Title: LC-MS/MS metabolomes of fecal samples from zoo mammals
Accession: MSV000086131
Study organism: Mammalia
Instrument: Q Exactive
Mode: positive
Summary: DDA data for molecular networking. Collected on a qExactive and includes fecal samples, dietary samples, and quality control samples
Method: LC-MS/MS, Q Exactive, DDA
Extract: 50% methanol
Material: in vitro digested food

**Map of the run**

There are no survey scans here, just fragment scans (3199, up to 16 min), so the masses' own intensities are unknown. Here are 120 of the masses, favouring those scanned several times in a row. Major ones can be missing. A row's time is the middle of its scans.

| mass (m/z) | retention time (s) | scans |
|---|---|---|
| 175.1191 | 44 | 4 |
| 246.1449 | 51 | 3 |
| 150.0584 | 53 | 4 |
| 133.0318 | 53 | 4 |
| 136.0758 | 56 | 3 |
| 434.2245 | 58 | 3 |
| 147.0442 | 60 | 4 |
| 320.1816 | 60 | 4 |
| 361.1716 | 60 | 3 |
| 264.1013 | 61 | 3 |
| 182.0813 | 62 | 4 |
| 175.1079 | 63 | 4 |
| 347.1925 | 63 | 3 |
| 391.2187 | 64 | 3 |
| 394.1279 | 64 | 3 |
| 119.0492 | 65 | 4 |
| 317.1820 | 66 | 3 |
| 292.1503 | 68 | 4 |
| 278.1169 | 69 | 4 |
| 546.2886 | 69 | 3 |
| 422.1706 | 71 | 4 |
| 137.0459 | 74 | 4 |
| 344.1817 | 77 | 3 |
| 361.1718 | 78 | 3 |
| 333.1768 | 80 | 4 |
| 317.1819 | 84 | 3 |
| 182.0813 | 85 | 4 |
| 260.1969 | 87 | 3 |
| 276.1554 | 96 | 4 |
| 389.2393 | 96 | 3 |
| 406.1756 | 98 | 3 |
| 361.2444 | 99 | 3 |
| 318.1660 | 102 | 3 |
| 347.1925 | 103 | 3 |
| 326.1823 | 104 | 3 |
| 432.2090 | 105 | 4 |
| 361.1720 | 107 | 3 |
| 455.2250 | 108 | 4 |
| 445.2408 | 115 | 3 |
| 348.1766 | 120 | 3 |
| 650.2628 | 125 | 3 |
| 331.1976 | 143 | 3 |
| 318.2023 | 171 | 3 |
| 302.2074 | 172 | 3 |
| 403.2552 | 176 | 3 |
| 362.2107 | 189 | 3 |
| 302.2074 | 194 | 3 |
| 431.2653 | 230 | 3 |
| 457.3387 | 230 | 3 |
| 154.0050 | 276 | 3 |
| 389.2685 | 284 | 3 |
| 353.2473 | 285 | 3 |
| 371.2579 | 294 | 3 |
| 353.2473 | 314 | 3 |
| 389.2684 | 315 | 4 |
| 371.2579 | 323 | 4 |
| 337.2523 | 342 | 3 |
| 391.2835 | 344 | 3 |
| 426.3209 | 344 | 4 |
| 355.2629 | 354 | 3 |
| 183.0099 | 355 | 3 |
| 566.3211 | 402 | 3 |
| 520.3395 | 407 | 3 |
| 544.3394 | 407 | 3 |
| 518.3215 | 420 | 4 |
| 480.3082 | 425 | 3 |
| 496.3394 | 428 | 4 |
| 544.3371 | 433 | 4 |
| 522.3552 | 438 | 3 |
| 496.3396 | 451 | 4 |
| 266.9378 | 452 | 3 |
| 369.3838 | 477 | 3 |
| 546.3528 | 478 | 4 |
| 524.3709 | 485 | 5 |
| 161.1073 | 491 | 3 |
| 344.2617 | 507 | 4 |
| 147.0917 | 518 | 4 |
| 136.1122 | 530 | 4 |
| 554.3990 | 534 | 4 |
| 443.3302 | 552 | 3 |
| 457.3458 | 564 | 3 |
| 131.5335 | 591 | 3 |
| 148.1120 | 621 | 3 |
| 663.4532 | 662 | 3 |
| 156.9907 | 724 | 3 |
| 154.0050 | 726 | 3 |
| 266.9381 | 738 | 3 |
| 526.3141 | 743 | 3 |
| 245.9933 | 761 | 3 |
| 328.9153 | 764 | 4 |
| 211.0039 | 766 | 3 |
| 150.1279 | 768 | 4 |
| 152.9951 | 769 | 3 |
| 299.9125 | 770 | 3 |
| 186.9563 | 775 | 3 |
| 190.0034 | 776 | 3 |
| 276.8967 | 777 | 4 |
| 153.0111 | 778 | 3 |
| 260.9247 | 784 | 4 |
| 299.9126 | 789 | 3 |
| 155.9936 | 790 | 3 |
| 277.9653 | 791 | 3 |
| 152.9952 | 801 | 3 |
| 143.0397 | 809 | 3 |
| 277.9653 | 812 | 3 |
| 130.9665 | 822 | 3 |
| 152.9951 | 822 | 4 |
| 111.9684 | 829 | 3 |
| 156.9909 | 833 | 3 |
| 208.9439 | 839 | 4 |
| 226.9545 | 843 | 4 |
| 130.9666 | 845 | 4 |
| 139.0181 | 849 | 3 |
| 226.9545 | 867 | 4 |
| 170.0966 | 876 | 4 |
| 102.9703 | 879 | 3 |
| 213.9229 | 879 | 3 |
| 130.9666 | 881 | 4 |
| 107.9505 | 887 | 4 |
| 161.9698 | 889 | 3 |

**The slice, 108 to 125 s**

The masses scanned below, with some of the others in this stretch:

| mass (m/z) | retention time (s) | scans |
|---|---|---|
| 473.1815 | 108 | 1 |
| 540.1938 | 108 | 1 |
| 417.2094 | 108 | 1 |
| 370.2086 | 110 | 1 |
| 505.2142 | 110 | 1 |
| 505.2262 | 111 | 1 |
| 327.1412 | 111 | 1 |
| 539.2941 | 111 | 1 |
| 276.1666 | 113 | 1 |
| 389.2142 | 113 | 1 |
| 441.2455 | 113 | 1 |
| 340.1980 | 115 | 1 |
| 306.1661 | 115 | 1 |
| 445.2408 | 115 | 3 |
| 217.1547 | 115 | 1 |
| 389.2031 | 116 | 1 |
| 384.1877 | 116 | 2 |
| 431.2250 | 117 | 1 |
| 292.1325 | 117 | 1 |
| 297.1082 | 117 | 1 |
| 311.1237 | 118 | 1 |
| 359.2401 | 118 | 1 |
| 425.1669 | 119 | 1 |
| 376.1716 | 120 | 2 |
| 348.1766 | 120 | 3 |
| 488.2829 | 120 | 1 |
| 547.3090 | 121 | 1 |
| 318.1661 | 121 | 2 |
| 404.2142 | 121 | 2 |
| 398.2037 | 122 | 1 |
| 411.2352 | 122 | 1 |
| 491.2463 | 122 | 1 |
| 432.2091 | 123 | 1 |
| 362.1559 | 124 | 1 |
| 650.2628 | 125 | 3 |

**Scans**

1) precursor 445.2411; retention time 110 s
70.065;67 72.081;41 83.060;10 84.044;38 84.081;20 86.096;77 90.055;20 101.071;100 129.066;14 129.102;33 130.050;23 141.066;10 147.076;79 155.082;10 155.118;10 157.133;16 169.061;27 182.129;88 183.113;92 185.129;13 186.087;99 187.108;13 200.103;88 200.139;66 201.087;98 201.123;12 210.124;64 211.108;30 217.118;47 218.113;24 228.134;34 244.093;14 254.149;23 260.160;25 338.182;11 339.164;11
C18H33N6O7+; most likely C18H32N6O7 as [M+H]+. No structure assigned. This scan alone may not settle the call.
Peak formulas, by exact mass: 70.065 = C4H8N+ | 72.081 = C4H10N+ | 83.060 = C4H7N2+ | 84.044 = C4H6NO+ | 84.081 = C5H10N+ | 86.096 = C5H12N+ | 90.055 = C3H8NO2+ | 101.071 = C4H9N2O+ | 129.066 = C5H9N2O2+ | 129.102 = C6H13N2O+ | 130.050 = C5H8NO3+ | 141.066 = C6H9N2O2+ | 147.076 = C5H11N2O3+ | 155.082 = C7H11N2O2+ | 155.118 = C8H15N2O+ | 157.133 = C8H17N2O+ | 169.061 = C7H9N2O3+ | 182.129 = C9H16N3O+ | 183.113 = C9H15N2O2+ | 185.129 = C9H17N2O2+ | 186.087 = C7H12N3O3+ | 187.108 = C8H15N2O3+ | 200.103 = C8H14N3O3+ | 200.139 = C9H18N3O2+ | 201.087 = C8H13N2O4+ | 201.123 = C9H17N2O3+ | 210.124 = C10H16N3O2+ | 211.108 = C10H15N2O3+ | 217.118 = C9H17N2O4+ | 218.113 = C8H16N3O4+ | 228.134 = C10H18N3O3+ | 244.093 = C9H14N3O5+ | 254.149 = C12H20N3O3+ | 260.160 = C11H22N3O4+ | 338.182 = C15H24N5O4+
Chance of each structure for C18H32N6O7 [M+H]+: CC(NC(=O)C(NC(=O)C(CCC(N)=O)NC(=O)C(N)CCC(N)=O)C(C)C)C(=O)O (in silico) 0.19 | not listed 0.81

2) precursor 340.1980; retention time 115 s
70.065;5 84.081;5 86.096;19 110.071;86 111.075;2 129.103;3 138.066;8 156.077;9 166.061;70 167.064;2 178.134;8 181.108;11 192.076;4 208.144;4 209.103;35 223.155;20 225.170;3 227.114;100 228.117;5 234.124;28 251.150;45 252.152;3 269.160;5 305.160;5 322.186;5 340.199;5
C15H26N5O4+; most likely C15H25N5O4 as [M+H]+. No structure assigned. Class: Polypeptides.
Peak formulas, by exact mass: 70.065 = C4H8N+ | 84.081 = C5H10N+ | 86.096 = C5H12N+ | 110.071 = C5H8N3+ | 138.066 = C6H8N3O+ | 156.077 = C6H10N3O2+ | 166.061 = C7H8N3O2+ | 178.134 = C10H16N3+ | 181.108 = C8H13N4O+ | 192.076 = C9H10N3O2+ | 209.103 = C9H13N4O2+ | 223.155 = C11H19N4O+ | 227.114 = C9H15N4O3+ | 234.124 = C12H16N3O2+ | 251.150 = C12H19N4O2+ loss of C3H7NO2 | 269.160 = C12H21N4O3+ loss of C3H5NO | 305.160 = C15H21N4O3+ loss of H2O + NH3 | 322.186 = C15H24N5O3+ loss of H2O | 340.199 = C15H26N5O4+ precursor
Chance of each structure for C15H25N5O4 [M+H]+: CCC(C)C(N)C(=O)NC(Cc1cnc[nH]1)C(=O)NC(C)C(=O)O 0.46 | CC(C)CC(N)C(=O)NC(Cc1cnc[nH]1)C(=O)NC(C)C(=O)O 0.04 | not listed 0.50

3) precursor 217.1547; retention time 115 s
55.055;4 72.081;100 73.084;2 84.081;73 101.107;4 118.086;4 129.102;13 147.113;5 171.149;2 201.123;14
C10H21N2O3+; most likely C10H20N2O3 as [M+H]+. No structure assigned.
Peak formulas, by exact mass: 55.055 = C4H7+ | 72.081 = C4H10N+ | 84.081 = C5H10N+ | 118.086 = C5H12NO2+ loss of C5H9NO | 129.102 = C6H13N2O+ loss of C4H8O2 | 147.113 = C6H15N2O2+ loss of C4H6O | 201.123 = C9H17N2O3+ loss of CH4
Chance of each structure for C10H20N2O3 [M+H]+: Valylvaline, CC(C)C(N)C(=O)NC(C(=O)O)C(C)C 0.24 | not listed 0.76

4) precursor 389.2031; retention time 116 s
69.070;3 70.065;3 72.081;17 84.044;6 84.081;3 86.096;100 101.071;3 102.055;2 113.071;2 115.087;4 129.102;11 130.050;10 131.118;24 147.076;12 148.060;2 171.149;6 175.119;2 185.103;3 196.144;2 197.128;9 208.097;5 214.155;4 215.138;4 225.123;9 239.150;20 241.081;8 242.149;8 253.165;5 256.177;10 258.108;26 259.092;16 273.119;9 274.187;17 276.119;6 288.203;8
C16H29N4O7+; most likely C16H28N4O7 as [M+H]+. No structure assigned.
Peak formulas, by exact mass: 72.081 = C4H10N+ | 84.044 = C4H6NO+ | 86.096 = C5H12N+ | 129.102 = C6H13N2O+ | 130.050 = C5H8NO3+ | 131.118 = C6H15N2O+ | 147.076 = C5H11N2O3+ | 171.149 = C9H19N2O+ | 197.128 = C10H17N2O2+ | 208.097 = C11H14NO3+ | 214.155 = C10H20N3O2+ | 225.123 = C11H17N2O3+ | 239.150 = C11H19N4O2+ | 241.081 = C10H13N2O5+ | 242.149 = C11H20N3O3+ | 258.108 = C10H16N3O5+ | 259.092 = C10H15N2O6+ | 273.119 = C10H17N4O5+ | 276.119 = C10H18N3O6+
Chance of each structure for C16H28N4O7 [M+H]+: Ile-Gln-Glu, CCC(C)C(N)C(=O)NC(CCC(N)=O)C(=O)NC(CCC(=O)O)C(=O)O 0.17 | Leu-Gln-Glu, CC(C)CC(N)C(=O)NC(CCC(N)=O)C(=O)NC(CCC(=O)O)C(=O)O 0.11 | not listed 0.72

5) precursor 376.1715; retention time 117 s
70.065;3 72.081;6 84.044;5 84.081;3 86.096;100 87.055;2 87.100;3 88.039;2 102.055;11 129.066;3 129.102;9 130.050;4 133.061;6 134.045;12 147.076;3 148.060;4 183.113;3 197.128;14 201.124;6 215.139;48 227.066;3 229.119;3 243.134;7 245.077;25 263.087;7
[M+H]+ of C15H25N3O8; a weak lead is Ile-Glu-Asp, CCC(C)C(N)C(=O)NC(CCC(=O)O)C(=O)NC(CC(=O)O)C(=O)O or something close to it. Class: Polypeptides.
Peak formulas, by exact mass: 72.081 = C4H10N+ | 84.044 = C4H6NO+ | 86.096 = C5H12N+ | 102.055 = C4H8NO2+ | 129.102 = C6H13N2O+ | 133.061 = C4H9N2O3+ | 134.045 = C4H8NO4+ | 148.060 = C5H10NO4+ | 197.128 = C10H17N2O2+ | 201.124 = C9H17N2O3+ | 215.139 = C10H19N2O3+ | 243.134 = C11H19N2O4+ | 245.077 = C9H13N2O6+ | 263.087 = C9H15N2O7+
Chance of each structure for C15H25N3O8 [M+H]+: Ile-Glu-Asp, CCC(C)C(N)C(=O)NC(CCC(=O)O)C(=O)NC(CC(=O)O)C(=O)O 0.33 | Leu-Glu-Asp, CC(C)CC(N)C(=O)NC(CCC(=O)O)C(=O)NC(CC(=O)O)C(=O)O 0.05 | not listed 0.62

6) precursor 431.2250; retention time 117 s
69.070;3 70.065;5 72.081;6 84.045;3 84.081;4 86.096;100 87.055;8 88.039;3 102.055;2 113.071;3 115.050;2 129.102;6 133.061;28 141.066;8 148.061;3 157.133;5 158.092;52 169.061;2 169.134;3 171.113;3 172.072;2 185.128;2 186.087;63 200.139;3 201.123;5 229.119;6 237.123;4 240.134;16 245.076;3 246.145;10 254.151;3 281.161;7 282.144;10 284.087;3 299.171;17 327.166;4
Best ion formula, uncertain: C17H31N6O7+.
Peak formulas, by exact mass: 70.065 = C4H8N+ | 72.081 = C4H10N+ | 86.096 = C5H12N+ | 87.055 = C3H7N2O+ | 129.102 = C6H13N2O+ | 133.061 = C4H9N2O3+ | 141.066 = C6H9N2O2+ | 157.133 = C8H17N2O+ | 158.092 = C6H12N3O2+ | 186.087 = C7H12N3O3+ | 201.123 = C9H17N2O3+ | 240.134 = C11H18N3O3+ | 246.145 = C10H20N3O4+ | 281.161 = C13H21N4O3+ | 282.144 = C13H20N3O4+ | 299.171 = C13H23N4O4+

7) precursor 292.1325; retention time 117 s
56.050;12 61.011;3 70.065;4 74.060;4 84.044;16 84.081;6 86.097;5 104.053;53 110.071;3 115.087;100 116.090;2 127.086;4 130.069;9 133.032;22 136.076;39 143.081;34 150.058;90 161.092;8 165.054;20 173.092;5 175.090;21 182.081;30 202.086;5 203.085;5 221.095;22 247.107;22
C11H22N3O4S+; most likely C11H21N3O4S as [M+H]+. No structure assigned.
Peak formulas, by exact mass: 56.050 = C3H6N+ | 84.044 = C4H6NO+ | 84.081 = C5H10N+ | 86.097 = C5H12N+ | 104.053 = C4H10NS+ | 115.087 = C5H11N2O+ | 130.069 = C6H12NS+ | 133.032 = C5H9O2S+ | 136.076 = C8H10NO+ | 143.081 = C6H11N2O2+ | 150.058 = C5H12NO2S+ | 161.092 = C6H13N2O3+ | 165.054 = C9H9O3+ | 173.092 = C7H13N2O3+ | 175.090 = C7H15N2OS+ | 182.081 = C9H12NO3+ | 203.085 = C8H15N2O2S+ loss of C3H7NO2 | 221.095 = C8H17N2O3S+ loss of C3H5NO
Chance of each structure for C11H21N3O4S [M+H]+: Ala-Ala-Met, CSCCC(NC(=O)C(C)NC(=O)C(C)N)C(=O)O 0.40 | not listed 0.60

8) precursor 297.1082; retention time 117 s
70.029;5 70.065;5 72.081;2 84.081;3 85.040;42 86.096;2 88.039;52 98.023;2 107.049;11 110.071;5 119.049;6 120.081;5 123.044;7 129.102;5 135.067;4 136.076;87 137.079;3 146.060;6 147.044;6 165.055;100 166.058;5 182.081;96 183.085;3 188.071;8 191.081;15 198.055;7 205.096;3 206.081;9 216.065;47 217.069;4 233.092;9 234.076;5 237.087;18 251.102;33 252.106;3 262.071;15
[M+H]+ of C13H16N2O6; probably Aspartyltyrosine, NC(CC(=O)O)C(=O)NC(Cc1ccc(O)cc1)C(=O)O or a near isomer. Class: Carboxylic acids and derivatives.
Peak formulas, by exact mass: 70.029 = C3H4NO+ | 70.065 = C4H8N+ | 85.040 = C3H5N2O+ | 88.039 = C3H6NO2+ | 107.049 = C7H7O+ | 119.049 = C8H7O+ | 120.081 = C8H10N+ | 123.044 = C7H7O2+ | 129.102 = C6H13N2O+ | 136.076 = C8H10NO+ | 146.060 = C9H8NO+ | 147.044 = C9H7O2+ | 165.055 = C9H9O3+ | 182.081 = C9H12NO3+ | 188.071 = C11H10NO2+ | 191.081 = C10H11N2O2+ | 198.055 = C12H8NO2+ | 206.081 = C11H12NO3+ loss of C2H5NO3 | 216.065 = C12H10NO3+ | 233.092 = C12H13N2O3+ loss of CH2O2 + H2O | 234.076 = C12H12NO4+ loss of CH5NO2 | 237.087 = C11H13N2O4+ loss of C2H4O2 | 251.102 = C12H15N2O4+ loss of CH2O2 | 262.071 = C13H12NO5+ loss of H2O + NH3

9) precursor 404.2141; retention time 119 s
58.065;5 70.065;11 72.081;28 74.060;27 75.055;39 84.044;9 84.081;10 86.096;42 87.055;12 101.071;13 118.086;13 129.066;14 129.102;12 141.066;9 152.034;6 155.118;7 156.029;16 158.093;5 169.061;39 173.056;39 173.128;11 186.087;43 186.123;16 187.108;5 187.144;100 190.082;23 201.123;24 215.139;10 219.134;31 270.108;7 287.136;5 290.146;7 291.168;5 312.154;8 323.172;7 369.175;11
Best ion formula, uncertain: C16H30N5O7+.
Peak formulas, by exact mass: 58.065 = C3H8N+ | 70.065 = C4H8N+ | 72.081 = C4H10N+ | 74.060 = C3H8NO+ | 75.055 = C2H7N2O+ | 84.044 = C4H6NO+ | 84.081 = C5H10N+ | 86.096 = C5H12N+ | 87.055 = C3H7N2O+ | 101.071 = C4H9N2O+ | 118.086 = C5H12NO2+ | 129.066 = C5H9N2O2+ | 129.102 = C6H13N2O+ | 141.066 = C6H9N2O2+ | 152.034 = C7H6NO3+ | 155.118 = C8H15N2O+ | 156.029 = C6H6NO4+ | 158.093 = C6H12N3O2+ | 169.061 = C7H9N2O3+ | 173.056 = C6H9N2O4+ | 173.128 = C8H17N2O2+ | 186.087 = C7H12N3O3+ | 186.123 = C8H16N3O2+ | 187.108 = C8H15N2O3+ | 187.144 = C9H19N2O2+ | 190.082 = C6H12N3O4+ | 201.123 = C9H17N2O3+ | 215.139 = C10H19N2O3+ | 219.134 = C9H19N2O4+ | 270.108 = C11H16N3O5+ | 290.146 = C10H20N5O5+ | 323.172 = C15H23N4O4+

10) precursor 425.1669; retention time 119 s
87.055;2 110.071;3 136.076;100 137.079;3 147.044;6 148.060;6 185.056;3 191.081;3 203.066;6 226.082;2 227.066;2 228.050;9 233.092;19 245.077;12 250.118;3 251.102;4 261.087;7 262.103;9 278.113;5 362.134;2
[M+H]+ of C18H24N4O8; a weak lead is Tyr-Asn-Glu, NC(=O)CC(NC(=O)C(N)Cc1ccc(O)cc1)C(=O)NC(CCC(=O)O)C(=O)O or something close to it.
Peak formulas, by exact mass: 136.076 = C8H10NO+ | 147.044 = C9H7O2+ | 148.060 = C5H10NO4+ | 203.066 = C7H11N2O5+ | 228.050 = C9H10NO6+ | 233.092 = C12H13N2O3+ | 245.077 = C9H13N2O6+ | 251.102 = C12H15N2O4+ | 261.087 = C13H13N2O4+ | 262.103 = C9H16N3O6+ | 278.113 = C13H16N3O4+

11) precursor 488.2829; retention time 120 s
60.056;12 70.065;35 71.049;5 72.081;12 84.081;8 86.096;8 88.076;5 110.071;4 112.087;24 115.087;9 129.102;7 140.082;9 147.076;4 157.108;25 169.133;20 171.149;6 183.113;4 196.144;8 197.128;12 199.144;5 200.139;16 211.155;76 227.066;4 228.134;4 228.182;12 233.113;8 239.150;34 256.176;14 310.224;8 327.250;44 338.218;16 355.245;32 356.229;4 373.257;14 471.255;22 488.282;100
Best ion formula, uncertain: C20H38N7O7+.
Peak formulas, by exact mass: 70.065 = C4H8N+ | 71.049 = C4H7O+ | 72.081 = C4H10N+ | 84.081 = C5H10N+ | 86.096 = C5H12N+ | 88.076 = C4H10NO+ | 110.071 = C5H8N3+ | 112.087 = C5H10N3+ | 115.087 = C5H11N2O+ | 129.102 = C6H13N2O+ | 140.082 = C6H10N3O+ | 147.076 = C5H11N2O3+ | 157.108 = C6H13N4O+ | 169.133 = C9H17N2O+ | 171.149 = C9H19N2O+ | 183.113 = C9H15N2O2+ | 196.144 = C10H18N3O+ | 197.128 = C10H17N2O2+ | 199.144 = C10H19N2O2+ | 200.139 = C9H18N3O2+ | 211.155 = C10H19N4O+ | 227.066 = C9H11N2O5+ | 228.134 = C10H18N3O3+ | 228.182 = C10H22N5O+ | 233.113 = C9H17N2O5+ | 239.150 = C11H19N4O2+ | 256.176 = C11H22N5O2+ | 310.224 = C15H28N5O2+ | 327.250 = C15H31N6O2+ | 356.229 = C16H30N5O4+ | 373.257 = C16H33N6O4+ | 471.255 = C20H35N6O7+ loss of NH3 | 488.282 = C20H38N7O7+ precursor

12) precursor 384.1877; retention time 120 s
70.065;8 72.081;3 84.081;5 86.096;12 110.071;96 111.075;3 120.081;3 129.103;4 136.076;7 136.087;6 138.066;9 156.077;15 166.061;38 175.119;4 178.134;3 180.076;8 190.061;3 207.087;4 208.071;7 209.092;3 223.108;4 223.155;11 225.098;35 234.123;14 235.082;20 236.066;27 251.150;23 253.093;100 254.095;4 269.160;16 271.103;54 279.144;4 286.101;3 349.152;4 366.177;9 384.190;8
[M+H]+ of C16H25N5O6; a weak lead is CC(C)CC(NC(=O)C(Cc1cnc[nH]1)NC(=O)C(N)CC(=O)O)C(=O)O or something close to it. Class: Polypeptides.
Peak formulas, by exact mass: 70.065 = C4H8N+ | 84.081 = C5H10N+ | 86.096 = C5H12N+ | 110.071 = C5H8N3+ | 129.103 = C6H13N2O+ | 136.076 = C8H10NO+ | 136.087 = C7H10N3+ | 138.066 = C6H8N3O+ | 156.077 = C6H10N3O2+ | 166.061 = C7H8N3O2+ | 175.119 = C6H15N4O2+ | 180.076 = C8H10N3O2+ | 208.071 = C9H10N3O3+ | 223.108 = C11H15N2O3+ | 223.155 = C11H19N4O+ | 225.098 = C9H13N4O3+ | 234.123 = C12H16N3O2+ | 235.082 = C10H11N4O3+ | 236.066 = C10H10N3O4+ | 251.150 = C12H19N4O2+ | 253.093 = C10H13N4O4+ | 269.160 = C12H21N4O3+ | 271.103 = C10H15N4O5+ | 366.177 = C16H24N5O5+ loss of H2O | 384.190 = C16H26N5O6+ precursor

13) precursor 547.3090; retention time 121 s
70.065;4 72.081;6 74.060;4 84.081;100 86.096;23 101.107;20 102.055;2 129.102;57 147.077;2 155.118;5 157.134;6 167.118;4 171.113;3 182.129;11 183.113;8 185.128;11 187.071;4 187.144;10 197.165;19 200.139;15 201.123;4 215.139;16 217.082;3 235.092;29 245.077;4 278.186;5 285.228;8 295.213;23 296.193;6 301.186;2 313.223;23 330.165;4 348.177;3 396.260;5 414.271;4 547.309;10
Small ions: 157.134 C8H17N2O+, 155.118 C8H15N2O+, 129.102 C6H13N2O+, 101.107 C5H13N2+, 86.096 C5H12N+, 84.081 C5H10N+, 72.081 C4H10N+. Possible markers: 86.096 (leucine or isoleucine immonium), 84.081 (lysine or pipecolate immonium). Candidate ion formulas, none certain: C23H43N6O9+, score 0.43.

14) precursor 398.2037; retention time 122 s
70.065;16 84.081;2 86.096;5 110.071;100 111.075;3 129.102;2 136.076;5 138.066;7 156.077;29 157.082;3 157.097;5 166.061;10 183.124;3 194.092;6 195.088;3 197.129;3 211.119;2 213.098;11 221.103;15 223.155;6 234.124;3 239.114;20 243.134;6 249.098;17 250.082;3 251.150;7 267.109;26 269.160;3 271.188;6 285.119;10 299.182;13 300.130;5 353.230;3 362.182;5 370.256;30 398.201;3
[M+H]+ of C17H27N5O6; a weak lead is CC(C)CC(NC(=O)C(CCC(=O)O)NC(=O)C(N)Cc1cnc[nH]1)C(=O)O or something close to it. Class: Polypeptides.
Peak formulas, by exact mass: 70.065 = C4H8N+ | 86.096 = C5H12N+ | 110.071 = C5H8N3+ | 136.076 = C8H10NO+ | 138.066 = C6H8N3O+ | 156.077 = C6H10N3O2+ | 157.097 = C7H13N2O2+ | 166.061 = C7H8N3O2+ | 194.092 = C9H12N3O2+ | 213.098 = C8H13N4O3+ | 221.103 = C10H13N4O2+ | 223.155 = C11H19N4O+ | 239.114 = C10H15N4O3+ | 243.134 = C11H19N2O4+ | 249.098 = C11H13N4O3+ | 251.150 = C12H19N4O2+ | 267.109 = C11H15N4O4+ | 285.119 = C11H17N4O5+ | 300.130 = C11H18N5O5+ loss of C6H10O | 362.182 = C17H24N5O4+ loss of 2 H2O | 398.201 = C17H28N5O6+ precursor

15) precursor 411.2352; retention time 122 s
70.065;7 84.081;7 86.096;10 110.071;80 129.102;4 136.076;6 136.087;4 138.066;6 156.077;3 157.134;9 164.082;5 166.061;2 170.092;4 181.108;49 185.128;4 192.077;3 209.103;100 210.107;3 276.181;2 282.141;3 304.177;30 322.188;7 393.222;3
C18H31N6O5+; most likely C18H30N6O5 as [M+H]+. No structure assigned. Class: Polypeptides.
Peak formulas, by exact mass: 70.065 = C4H8N+ | 84.081 = C5H10N+ | 86.096 = C5H12N+ | 110.071 = C5H8N3+ | 129.102 = C6H13N2O+ | 136.076 = C8H10NO+ | 136.087 = C7H10N3+ | 138.066 = C6H8N3O+ | 157.134 = C8H17N2O+ | 164.082 = C8H10N3O+ | 170.092 = C7H12N3O2+ | 181.108 = C8H13N4O+ | 185.128 = C9H17N2O2+ | 209.103 = C9H13N4O2+ | 304.177 = C15H22N5O2+ | 322.188 = C15H24N5O3+ loss of C3H7NO2
Chance of each structure for C18H30N6O5 [M+H]+: CC(C)CC(NC(=O)C(Cc1cnc[nH]1)NC(=O)C(C)N)C(=O)NC(C)C(=O)O (in silico) 0.07 | CCC(C)C(NC(=O)C(Cc1cnc[nH]1)NC(=O)C(C)N)C(=O)NC(C)C(=O)O (in silico) 0.05 | not listed 0.88

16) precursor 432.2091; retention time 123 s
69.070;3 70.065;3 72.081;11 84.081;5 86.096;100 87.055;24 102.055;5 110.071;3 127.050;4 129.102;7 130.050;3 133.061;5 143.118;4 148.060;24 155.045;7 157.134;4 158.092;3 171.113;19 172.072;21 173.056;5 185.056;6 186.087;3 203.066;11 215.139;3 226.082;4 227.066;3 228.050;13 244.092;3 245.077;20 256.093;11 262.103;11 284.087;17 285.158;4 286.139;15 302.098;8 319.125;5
C17H30N5O8+; most likely C17H29N5O8 as [M+H]+. No structure assigned. Class: Polypeptides.
Peak formulas, by exact mass: 72.081 = C4H10N+ | 84.081 = C5H10N+ | 86.096 = C5H12N+ | 87.055 = C3H7N2O+ | 102.055 = C4H8NO2+ | 127.050 = C5H7N2O2+ | 129.102 = C6H13N2O+ | 133.061 = C4H9N2O3+ | 148.060 = C5H10NO4+ | 155.045 = C6H7N2O3+ | 157.134 = C8H17N2O+ | 171.113 = C8H15N2O2+ | 172.072 = C6H10N3O3+ | 173.056 = C6H9N2O4+ | 185.056 = C7H9N2O4+ | 203.066 = C7H11N2O5+ | 228.050 = C9H10NO6+ | 245.077 = C9H13N2O6+ | 256.093 = C10H14N3O5+ | 262.103 = C9H16N3O6+ | 284.087 = C11H14N3O6+ | 286.139 = C12H20N3O5+ | 302.098 = C11H16N3O7+ | 319.125 = C11H19N4O7+
Chance of each structure for C17H29N5O8 [M+H]+: CCC(C)C(N)C(=O)NCC(=O)NC(CC(N)=O)C(=O)NC(CCC(=O)O)C(=O)O (in silico) 0.10 | not listed 0.90

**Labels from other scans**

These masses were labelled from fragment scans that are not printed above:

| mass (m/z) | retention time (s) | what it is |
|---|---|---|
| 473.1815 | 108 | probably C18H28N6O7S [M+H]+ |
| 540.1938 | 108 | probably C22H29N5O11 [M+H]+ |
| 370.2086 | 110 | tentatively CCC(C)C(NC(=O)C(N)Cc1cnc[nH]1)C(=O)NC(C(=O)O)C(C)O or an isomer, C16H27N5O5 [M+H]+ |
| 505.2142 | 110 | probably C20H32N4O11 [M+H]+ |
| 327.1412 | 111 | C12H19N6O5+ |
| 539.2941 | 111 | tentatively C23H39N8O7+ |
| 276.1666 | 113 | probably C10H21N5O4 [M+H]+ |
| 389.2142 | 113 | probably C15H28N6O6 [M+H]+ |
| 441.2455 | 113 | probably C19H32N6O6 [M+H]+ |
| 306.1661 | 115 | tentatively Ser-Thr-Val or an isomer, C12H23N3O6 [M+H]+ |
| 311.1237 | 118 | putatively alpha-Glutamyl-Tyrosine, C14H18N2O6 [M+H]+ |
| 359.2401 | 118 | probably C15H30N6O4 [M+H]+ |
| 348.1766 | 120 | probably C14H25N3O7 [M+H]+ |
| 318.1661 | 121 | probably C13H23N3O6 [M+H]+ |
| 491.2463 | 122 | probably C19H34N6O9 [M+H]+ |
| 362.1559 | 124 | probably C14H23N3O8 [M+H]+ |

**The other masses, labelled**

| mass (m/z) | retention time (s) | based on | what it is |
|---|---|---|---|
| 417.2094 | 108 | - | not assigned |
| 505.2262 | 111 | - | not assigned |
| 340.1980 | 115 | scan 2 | probably C15H25N5O4 [M+H]+ |
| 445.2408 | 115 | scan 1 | probably C18H32N6O7 [M+H]+ |
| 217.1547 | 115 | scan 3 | probably C10H20N2O3 [M+H]+ |
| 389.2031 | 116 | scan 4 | probably C16H28N4O7 [M+H]+ |
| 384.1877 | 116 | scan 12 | tentatively CC(C)CC(NC(=O)C(Cc1cnc[nH]1)NC(=O)C(N)CC(=O)O)C(=O)O or an isomer, C16H25N5O6 [M+H]+ |
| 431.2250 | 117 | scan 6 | tentatively C17H31N6O7+ |
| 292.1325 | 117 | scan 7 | probably C11H21N3O4S [M+H]+ |
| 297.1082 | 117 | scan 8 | likely Aspartyltyrosine or an isomer, C13H16N2O6 [M+H]+ |
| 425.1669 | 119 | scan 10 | tentatively Tyr-Asn-Glu or an isomer, C18H24N4O8 [M+H]+ |
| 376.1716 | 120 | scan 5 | tentatively Ile-Glu-Asp or an isomer, C15H25N3O8 [M+H]+ |
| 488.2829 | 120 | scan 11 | tentatively C20H38N7O7+ |
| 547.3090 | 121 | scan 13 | not assigned |
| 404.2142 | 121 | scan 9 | tentatively C16H30N5O7+ |
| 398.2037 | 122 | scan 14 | tentatively CC(C)CC(NC(=O)C(CCC(=O)O)NC(=O)C(N)Cc1cnc[nH]1)C(=O)O or an isomer, C17H27N5O6 [M+H]+ |
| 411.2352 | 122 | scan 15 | probably C18H30N6O5 [M+H]+ |
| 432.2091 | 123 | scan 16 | probably C17H29N5O8 [M+H]+ |
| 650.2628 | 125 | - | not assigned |